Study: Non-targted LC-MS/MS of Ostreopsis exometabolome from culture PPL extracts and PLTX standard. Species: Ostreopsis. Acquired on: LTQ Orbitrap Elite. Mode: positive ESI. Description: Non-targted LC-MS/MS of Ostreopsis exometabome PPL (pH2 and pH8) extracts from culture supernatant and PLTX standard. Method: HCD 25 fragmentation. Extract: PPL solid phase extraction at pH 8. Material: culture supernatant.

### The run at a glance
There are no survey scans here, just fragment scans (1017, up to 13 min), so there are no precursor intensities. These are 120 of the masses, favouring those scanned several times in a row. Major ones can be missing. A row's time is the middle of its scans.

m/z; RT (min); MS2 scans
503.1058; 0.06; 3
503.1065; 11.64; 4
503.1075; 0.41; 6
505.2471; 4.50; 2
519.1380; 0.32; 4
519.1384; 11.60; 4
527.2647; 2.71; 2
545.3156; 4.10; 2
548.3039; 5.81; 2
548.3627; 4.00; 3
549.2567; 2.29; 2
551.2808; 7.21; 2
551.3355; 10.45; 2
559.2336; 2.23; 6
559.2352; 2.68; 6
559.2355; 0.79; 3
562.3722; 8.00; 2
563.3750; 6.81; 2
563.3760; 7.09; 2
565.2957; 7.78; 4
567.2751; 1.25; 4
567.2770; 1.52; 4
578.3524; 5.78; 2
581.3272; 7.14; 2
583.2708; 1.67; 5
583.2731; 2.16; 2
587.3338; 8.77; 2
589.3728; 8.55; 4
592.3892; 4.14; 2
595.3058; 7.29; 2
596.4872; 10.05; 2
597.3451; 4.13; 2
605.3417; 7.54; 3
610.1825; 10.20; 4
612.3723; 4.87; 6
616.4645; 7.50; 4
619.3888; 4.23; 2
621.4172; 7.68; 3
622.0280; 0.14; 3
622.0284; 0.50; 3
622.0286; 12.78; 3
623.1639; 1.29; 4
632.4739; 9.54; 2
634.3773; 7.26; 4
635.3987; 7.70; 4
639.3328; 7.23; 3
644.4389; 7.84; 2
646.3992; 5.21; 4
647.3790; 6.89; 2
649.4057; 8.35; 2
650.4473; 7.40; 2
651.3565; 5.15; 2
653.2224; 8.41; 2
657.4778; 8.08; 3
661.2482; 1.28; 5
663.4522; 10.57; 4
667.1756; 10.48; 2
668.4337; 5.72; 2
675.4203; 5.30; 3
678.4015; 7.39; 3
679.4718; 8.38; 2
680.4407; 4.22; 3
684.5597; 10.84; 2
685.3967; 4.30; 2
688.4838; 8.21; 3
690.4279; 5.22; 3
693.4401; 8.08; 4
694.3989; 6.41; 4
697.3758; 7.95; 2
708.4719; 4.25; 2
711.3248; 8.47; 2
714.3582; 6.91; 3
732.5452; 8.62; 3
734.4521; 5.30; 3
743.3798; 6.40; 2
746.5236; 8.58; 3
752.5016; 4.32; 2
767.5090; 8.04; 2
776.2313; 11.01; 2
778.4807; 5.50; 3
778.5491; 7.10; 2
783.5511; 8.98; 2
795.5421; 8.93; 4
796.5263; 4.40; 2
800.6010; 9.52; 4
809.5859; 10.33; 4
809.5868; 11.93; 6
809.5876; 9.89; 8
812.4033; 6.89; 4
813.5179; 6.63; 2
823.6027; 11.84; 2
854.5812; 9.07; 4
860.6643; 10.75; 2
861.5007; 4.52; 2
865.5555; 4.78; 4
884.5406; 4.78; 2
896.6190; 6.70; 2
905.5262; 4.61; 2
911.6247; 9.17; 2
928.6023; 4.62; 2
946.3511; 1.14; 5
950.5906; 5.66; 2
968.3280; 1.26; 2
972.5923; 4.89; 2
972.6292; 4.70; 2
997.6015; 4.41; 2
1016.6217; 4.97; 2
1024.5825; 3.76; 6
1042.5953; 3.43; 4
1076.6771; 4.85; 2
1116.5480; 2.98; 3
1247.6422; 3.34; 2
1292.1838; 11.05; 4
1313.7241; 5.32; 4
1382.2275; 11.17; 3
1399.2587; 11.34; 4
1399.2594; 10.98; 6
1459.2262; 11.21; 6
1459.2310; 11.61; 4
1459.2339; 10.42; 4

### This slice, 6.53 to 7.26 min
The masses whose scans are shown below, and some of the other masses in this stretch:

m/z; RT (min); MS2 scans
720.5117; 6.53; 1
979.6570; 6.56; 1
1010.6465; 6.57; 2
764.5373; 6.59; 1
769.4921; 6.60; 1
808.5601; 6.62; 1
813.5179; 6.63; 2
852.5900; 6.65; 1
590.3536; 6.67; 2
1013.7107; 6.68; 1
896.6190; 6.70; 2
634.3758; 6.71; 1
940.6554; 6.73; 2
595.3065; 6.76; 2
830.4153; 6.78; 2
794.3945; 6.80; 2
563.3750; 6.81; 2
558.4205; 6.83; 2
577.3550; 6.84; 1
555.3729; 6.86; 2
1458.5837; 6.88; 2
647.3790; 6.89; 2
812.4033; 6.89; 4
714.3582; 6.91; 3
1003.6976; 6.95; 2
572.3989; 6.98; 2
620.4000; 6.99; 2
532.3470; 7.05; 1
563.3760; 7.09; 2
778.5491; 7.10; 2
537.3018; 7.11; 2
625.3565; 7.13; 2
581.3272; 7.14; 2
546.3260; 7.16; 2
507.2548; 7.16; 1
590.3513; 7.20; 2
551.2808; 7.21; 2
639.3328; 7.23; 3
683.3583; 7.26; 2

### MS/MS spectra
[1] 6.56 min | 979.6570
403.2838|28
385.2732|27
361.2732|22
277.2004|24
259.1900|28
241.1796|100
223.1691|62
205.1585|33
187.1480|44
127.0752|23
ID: Fragments with one fitting formula: 127.0752 C7H11O2+. Formula: undetermined. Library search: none.

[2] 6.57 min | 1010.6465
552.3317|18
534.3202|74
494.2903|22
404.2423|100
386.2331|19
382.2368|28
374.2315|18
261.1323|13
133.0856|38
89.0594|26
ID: Fragments with one fitting formula: 89.0594 C4H9O2+. Possible markers: 89.0594 (polyethylene glycol unit). Formula: undetermined. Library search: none.

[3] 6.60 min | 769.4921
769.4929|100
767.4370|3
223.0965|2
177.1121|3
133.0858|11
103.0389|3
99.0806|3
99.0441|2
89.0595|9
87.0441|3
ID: Fragments with one fitting formula: 103.0389 C4H7O3+, 99.0806 C6H11O+, 99.0441 C5H7O2+, 89.0595 C4H9O2+, 87.0441 C4H7O2+. Possible markers: 89.0595 (polyethylene glycol unit). Formula: undetermined. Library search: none.

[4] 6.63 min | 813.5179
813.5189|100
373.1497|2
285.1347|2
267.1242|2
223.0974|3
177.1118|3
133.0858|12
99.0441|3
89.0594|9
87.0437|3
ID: Fragments with one fitting formula: 99.0441 C5H7O2+, 89.0594 C4H9O2+, 87.0437 C4H7O2+. Possible markers: 89.0594 (polyethylene glycol unit). Formula: undetermined. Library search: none.

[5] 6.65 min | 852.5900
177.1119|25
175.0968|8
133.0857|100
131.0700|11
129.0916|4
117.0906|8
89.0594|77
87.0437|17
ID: Fragments with one fitting formula: 131.0700 C6H11O3+, 89.0594 C4H9O2+, 87.0437 C4H7O2+. Possible markers: 89.0594 (polyethylene glycol unit). Formula: undetermined. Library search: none.

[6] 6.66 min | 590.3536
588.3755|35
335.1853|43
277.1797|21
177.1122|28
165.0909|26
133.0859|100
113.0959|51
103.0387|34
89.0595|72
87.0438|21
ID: Formula candidates: C29H52NO11+, score 0.56. Under C29H52NO11+: peaks explained: 277.1797 C17H25O3+, 177.1122 C8H17O4+, 165.0909 C10H13O2+, 113.0959 C7H13O+, 103.0387 C4H7O3+, 89.0595 C4H9O2+, 87.0438 C4H7O2+. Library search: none.

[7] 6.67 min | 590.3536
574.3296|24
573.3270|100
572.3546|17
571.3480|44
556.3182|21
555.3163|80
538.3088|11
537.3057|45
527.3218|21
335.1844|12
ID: Best ion formula, uncertain: C30H48N5O7+.
Peak formulas, by exact mass: 573.3270: C30H45N4O7+ loss of NH3 | 555.3163: C30H43N4O6+ loss of H2O + NH3 | 537.3057: C30H41N4O5+ loss of 2 H2O + NH3 | 527.3218: C29H43N4O5+ loss of CH5NO2 | 335.1844: C19H27O5+

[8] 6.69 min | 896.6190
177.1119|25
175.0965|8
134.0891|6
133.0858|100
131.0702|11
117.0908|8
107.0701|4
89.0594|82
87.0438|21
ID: Fragments with one fitting formula: 131.0702 C6H11O3+, 117.0908 C6H13O2+, 89.0594 C4H9O2+, 87.0438 C4H7O2+. Possible markers: 89.0594 (polyethylene glycol unit). Formula: undetermined. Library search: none.

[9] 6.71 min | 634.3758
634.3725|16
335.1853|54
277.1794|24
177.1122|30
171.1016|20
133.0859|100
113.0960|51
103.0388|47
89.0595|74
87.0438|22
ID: Fragments with one fitting formula: 171.1016 C9H15O3+, 113.0960 C7H13O+, 103.0388 C4H7O3+, 89.0595 C4H9O2+, 87.0438 C4H7O2+. Possible markers: 89.0595 (polyethylene glycol unit). Formula candidates: C35H56NO7S+, score 0.08. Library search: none.

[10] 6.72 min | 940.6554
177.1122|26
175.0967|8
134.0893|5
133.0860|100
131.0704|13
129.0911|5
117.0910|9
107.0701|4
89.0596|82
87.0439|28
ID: Fragments with one fitting formula: 131.0704 C6H11O3+, 117.0910 C6H13O2+, 89.0596 C4H9O2+, 87.0439 C4H7O2+. Possible markers: 89.0596 (polyethylene glycol unit). Formula: undetermined. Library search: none.

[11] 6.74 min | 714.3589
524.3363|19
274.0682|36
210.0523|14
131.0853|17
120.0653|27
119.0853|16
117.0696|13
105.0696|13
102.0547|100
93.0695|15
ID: Fragments with one fitting formula: 131.0853 C10H11+, 120.0653 C4H10NO3+, 119.0853 C9H11+, 117.0696 C9H9+, 105.0696 C8H9+, 102.0547 C4H8NO2+, 93.0695 C7H9+. Formula candidates: C35H57NO12P+, score 0.10. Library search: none.

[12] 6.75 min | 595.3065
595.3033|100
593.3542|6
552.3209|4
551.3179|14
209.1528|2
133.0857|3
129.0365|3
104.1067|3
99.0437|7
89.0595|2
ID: Mass differences fit CO2 to 551.3179. Fragments with one fitting formula: 104.1067 C5H14NO+, 89.0595 C4H9O2+. Possible markers: 104.1067 (choline), 89.0595 (polyethylene glycol unit). Formula: undetermined. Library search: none.

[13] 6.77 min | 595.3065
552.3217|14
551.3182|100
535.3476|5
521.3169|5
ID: Formula candidates: C26H47N2O13+, score 0.26. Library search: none.

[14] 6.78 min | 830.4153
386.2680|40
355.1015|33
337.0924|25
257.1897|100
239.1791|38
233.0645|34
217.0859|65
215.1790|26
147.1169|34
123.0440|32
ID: Best ion formula, uncertain: C40H64NO17+.
Peak formulas, by exact mass: 386.2680: C24H36NO3+ | 355.1015: C16H19O9+ | 337.0924: C16H17O8+ | 257.1897: C18H25O+ | 239.1791: C18H23+ | 233.0645: C9H13O7+ | 217.0859: C13H13O3+ | 215.1790: C16H23+ | 147.1169: C11H15+ | 123.0440: C7H7O2+

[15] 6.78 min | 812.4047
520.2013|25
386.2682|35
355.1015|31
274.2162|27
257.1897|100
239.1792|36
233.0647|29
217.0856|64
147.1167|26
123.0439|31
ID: Fragments with one fitting formula: 147.1167 C11H15+, 123.0439 C7H7O2+. Formula: undetermined. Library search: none.

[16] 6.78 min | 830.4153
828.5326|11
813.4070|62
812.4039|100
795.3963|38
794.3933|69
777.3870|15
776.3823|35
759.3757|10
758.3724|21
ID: Mass differences fit H2O to 812.4039, 2 H2O to 794.3933, 3 H2O to 776.3823. Formula: undetermined. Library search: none.

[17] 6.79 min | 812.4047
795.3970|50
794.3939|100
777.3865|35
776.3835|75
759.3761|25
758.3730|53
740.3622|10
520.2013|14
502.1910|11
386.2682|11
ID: Mass differences fit H2O to 794.3939, 2 H2O to 776.3835, 3 H2O to 758.3730. Formula: undetermined. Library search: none.

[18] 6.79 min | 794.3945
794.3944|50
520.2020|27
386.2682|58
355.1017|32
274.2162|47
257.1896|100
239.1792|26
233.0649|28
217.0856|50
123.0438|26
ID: Fragments with one fitting formula: 123.0438 C7H7O2+. Formula: undetermined. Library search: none.

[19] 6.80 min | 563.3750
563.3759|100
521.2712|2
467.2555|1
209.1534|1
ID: Best ion formula, uncertain: C27H56NaO10+. Another ion of the same compound would help confirm this.

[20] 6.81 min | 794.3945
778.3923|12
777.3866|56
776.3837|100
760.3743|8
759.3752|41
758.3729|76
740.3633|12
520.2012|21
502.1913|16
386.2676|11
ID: Mass differences fit H2O to 776.3837, 2 H2O to 758.3729, 3 H2O to 740.3633. Formula: undetermined. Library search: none.

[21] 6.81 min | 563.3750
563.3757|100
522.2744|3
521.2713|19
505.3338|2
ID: Best ion formula, uncertain: C27H56NaO10+. Another ion of the same compound would help confirm this.

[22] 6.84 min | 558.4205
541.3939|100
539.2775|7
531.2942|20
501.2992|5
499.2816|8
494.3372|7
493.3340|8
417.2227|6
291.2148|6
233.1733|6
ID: Best ion formula, uncertain: C27H60NO10+. Another ion of the same compound would help confirm this.
Peak formulas, by exact mass: 541.3939: C27H57O10+ loss of NH3 | 291.2148: C15H31O5+ | 233.1733: C12H25O4+

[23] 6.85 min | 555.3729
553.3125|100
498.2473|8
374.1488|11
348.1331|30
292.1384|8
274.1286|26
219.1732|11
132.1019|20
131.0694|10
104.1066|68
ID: Best ion formula, uncertain: C27H55O11+. A better scan would help confirm this. Much of the strong signal is not assigned to this ion.

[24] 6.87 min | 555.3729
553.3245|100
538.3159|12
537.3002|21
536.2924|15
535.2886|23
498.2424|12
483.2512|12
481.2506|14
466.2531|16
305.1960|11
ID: Best ion formula, uncertain: C27H55O11+. A better scan would help confirm this. Much of the strong signal is not assigned to this ion.

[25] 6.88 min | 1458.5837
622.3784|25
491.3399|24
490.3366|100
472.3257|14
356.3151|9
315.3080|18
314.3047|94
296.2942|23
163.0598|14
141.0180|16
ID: Formula: undetermined. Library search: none.

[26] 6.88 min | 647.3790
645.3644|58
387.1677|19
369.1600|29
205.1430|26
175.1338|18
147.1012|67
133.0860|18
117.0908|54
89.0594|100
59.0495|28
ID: Best ion formula, uncertain: C36H55O10+.
Peak formulas, by exact mass: 205.1430: C10H21O4+ | 147.1012: C7H15O3+ | 117.0908: C6H13O2+ | 59.0495: C3H7O+

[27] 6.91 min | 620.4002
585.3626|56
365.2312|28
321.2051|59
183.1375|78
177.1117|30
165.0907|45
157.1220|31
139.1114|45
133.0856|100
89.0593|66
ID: Mass differences fit H2O + NH3 to 585.3626. Fragments with one fitting formula: 157.1220 C9H17O2+, 89.0593 C4H9O2+. Possible markers: 89.0593 (polyethylene glycol unit). Formula: undetermined. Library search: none.

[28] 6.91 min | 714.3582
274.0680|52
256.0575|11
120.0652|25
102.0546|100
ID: Fragments with one fitting formula: 120.0652 C4H10NO3+, 102.0546 C4H8NO2+. Formula candidates: C35H57NO12P+, score 0.15. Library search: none.

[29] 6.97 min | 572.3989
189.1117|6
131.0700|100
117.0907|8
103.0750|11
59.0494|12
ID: Ion C27H58NO11+, likely [M+NH4]+ of C27H54O11; structure open. Class: Organooxygen compounds.
Peak formulas, by exact mass: 189.1117: C9H17O4+ | 131.0700: C6H11O3+ | 117.0907: C6H13O2+ | 103.0750: C5H11O2+ | 59.0494: C3H7O+
Structure candidates for C27H54O11 [M+NH4]+, most likely first: CC(O)COC(C)COC(C)COC(C)COC(C)COC(C)COC(C)COC(C)COC(C)C(=O)O (in silico), p=0.21 | CC(O)COC(C)COC(C)COC(C)C(=O)OC(C)COC(C)COC(C)COC(C)COC(C)CO, p=0.06 | CC(O)COC(C)COC(C)COC(C)COC(C)COC(C)COC(C)COC(C)COCCC(=O)O, p=0.04 | other, p=0.69

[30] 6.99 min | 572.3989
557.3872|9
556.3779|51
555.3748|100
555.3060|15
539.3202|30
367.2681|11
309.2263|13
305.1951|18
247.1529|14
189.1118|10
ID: Ion C27H58NO11+, likely [M+NH4]+ of C27H54O11; structure open. Class: Organooxygen compounds. A better scan would help confirm this.
Peak formulas, by exact mass: 555.3748: C27H55O11+ loss of NH3 | 367.2681: C18H39O7+ | 309.2263: C15H33O6+ | 305.1951: C15H29O6+ | 247.1529: C12H23O5+ | 189.1118: C9H17O4+
Structure candidates for C27H54O11 [M+NH4]+, most likely first: CC(O)COC(C)COC(C)COC(C)COC(C)COC(C)COC(C)COC(C)COC(C)C(=O)O (in silico), p=0.19 | CC(O)COC(C)COC(C)COC(C)C(=O)OC(C)COC(C)COC(C)COC(C)COC(C)CO, p=0.06 | CC(O)COC(C)COC(C)COC(C)COC(C)COC(C)COC(C)COC(C)COCCC(=O)O, p=0.03 | other, p=0.72

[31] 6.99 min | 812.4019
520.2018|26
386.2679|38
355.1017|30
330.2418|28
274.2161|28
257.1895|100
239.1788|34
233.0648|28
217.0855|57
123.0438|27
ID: Formula: undetermined. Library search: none.

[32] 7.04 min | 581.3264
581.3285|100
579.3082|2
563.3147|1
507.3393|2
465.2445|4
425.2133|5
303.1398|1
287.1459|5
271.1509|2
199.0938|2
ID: Mass differences fit H2O to 563.3147. Formula: undetermined. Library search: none.

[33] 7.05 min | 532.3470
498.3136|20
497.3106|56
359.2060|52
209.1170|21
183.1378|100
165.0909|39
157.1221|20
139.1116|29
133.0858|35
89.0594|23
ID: Ion C27H50NO9+, likely [M+NH4]+ of C27H46O9; structure open.
Peak formulas, by exact mass: 497.3106: C27H45O8+ loss of H2O + NH3 | 359.2060: C18H31O7+ | 209.1170: C12H17O3+ | 183.1378: C11H19O2+ | 165.0909: C10H13O2+ | 157.1221: C9H17O2+ | 139.1116: C9H15O+ | 89.0594: C4H9O2+

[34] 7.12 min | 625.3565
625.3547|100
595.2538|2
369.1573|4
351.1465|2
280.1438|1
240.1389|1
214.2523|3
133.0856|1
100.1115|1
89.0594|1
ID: Fragments with one fitting formula: 100.1115 C6H14N+, 89.0594 C4H9O2+. Possible markers: 89.0594 (polyethylene glycol unit). Formula: undetermined. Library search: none.

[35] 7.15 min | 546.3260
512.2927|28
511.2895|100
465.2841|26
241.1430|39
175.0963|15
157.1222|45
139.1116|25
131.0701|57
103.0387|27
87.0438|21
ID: Ion C27H48NO10+, likely [M+NH4]+ of C27H44O10; structure open.
Peak formulas, by exact mass: 511.2895: C27H43O9+ loss of H2O + NH3 | 465.2841: C26H41O7+ | 241.1430: C13H21O4+ | 175.0963: C8H15O4+ | 157.1222: C9H17O2+ | 139.1116: C9H15O+ | 131.0701: C6H11O3+ | 103.0387: C4H7O3+ | 87.0438: C4H7O2+

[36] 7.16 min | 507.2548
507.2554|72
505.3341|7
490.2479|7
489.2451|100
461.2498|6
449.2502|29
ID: Ion C25H40NaO9+, likely [M+Na]+ of C25H40O9; structure open.
Peak formulas, by exact mass: 507.2554: C25H40NaO9+ precursor | 489.2451: C25H38NaO8+ loss of H2O | 461.2498: C24H38NaO7+ loss of CH2O2 | 449.2502: C23H38NaO7+ loss of C2H2O2

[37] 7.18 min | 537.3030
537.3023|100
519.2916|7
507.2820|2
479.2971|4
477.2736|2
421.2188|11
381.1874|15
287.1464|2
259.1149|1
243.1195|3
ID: Appears at about the same time as scan 33, and the two masses fit one molecule, C27H46O9, as [M+NH4]+ there and [M+Na]+ here. Going by this scan only: Mass differences fit H2O to 519.2916. Formula: undetermined. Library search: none.

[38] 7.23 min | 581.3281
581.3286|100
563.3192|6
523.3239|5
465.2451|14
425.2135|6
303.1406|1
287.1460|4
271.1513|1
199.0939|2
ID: Formula: undetermined. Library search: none.

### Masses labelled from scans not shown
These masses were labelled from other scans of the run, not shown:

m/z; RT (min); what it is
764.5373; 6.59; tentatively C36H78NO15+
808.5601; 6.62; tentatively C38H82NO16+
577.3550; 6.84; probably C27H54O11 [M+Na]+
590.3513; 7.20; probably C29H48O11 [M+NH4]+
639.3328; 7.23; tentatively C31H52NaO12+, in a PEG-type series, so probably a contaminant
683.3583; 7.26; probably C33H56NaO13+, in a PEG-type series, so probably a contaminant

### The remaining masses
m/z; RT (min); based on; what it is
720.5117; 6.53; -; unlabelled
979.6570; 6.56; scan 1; unlabelled
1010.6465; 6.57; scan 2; unlabelled
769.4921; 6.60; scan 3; unlabelled
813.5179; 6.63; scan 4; unlabelled
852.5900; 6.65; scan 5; unlabelled
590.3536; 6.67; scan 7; tentatively C30H48N5O7+
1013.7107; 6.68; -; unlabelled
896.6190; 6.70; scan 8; unlabelled
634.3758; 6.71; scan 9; unlabelled
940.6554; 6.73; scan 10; unlabelled
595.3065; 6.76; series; likely a PEG-type polymer or detergent, in a series 44.026 Da apart in neutral mass
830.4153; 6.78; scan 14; tentatively C40H64NO17+
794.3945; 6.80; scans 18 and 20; unlabelled
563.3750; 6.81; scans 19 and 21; tentatively C27H56NaO10+
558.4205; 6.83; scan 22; tentatively C27H60NO10+
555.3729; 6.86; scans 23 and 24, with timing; probably [M+H]+ of the molecule that gives 577.3550 (C27H54O11)
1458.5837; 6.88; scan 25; unlabelled
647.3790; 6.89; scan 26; tentatively C36H55O10+
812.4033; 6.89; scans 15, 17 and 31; unlabelled
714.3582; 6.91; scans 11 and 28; unlabelled
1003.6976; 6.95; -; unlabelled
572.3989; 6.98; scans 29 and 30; probably C27H54O11 [M+NH4]+
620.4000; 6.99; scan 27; unlabelled
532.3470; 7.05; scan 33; probably C27H46O9 [M+NH4]+
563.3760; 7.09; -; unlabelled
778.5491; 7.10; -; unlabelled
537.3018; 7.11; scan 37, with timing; probably [M+Na]+ of the molecule that gives 532.3470 (C27H46O9)
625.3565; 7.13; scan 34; unlabelled
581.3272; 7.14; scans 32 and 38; unlabelled
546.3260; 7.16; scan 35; probably C27H44O10 [M+NH4]+
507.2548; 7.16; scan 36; probably C25H40O9 [M+Na]+, in a PEG-type series, so probably a contaminant
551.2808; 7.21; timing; probably [M+Na]+ of the molecule that gives 546.3260 (C27H44O10)

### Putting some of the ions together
- At 6.84 min, 2 masses probably come from one molecule, C27H54O11: 577.3550 [M+Na]+ and 555.3729 [M+H]+.
- At 7.05 min, 2 masses probably come from one molecule, C27H46O9: 532.3470 [M+NH4]+ and 537.3018 [M+Na]+.
- At 7.16 min, 2 masses probably come from one molecule, C27H44O10: 546.3260 [M+NH4]+ and 551.2808 [M+Na]+.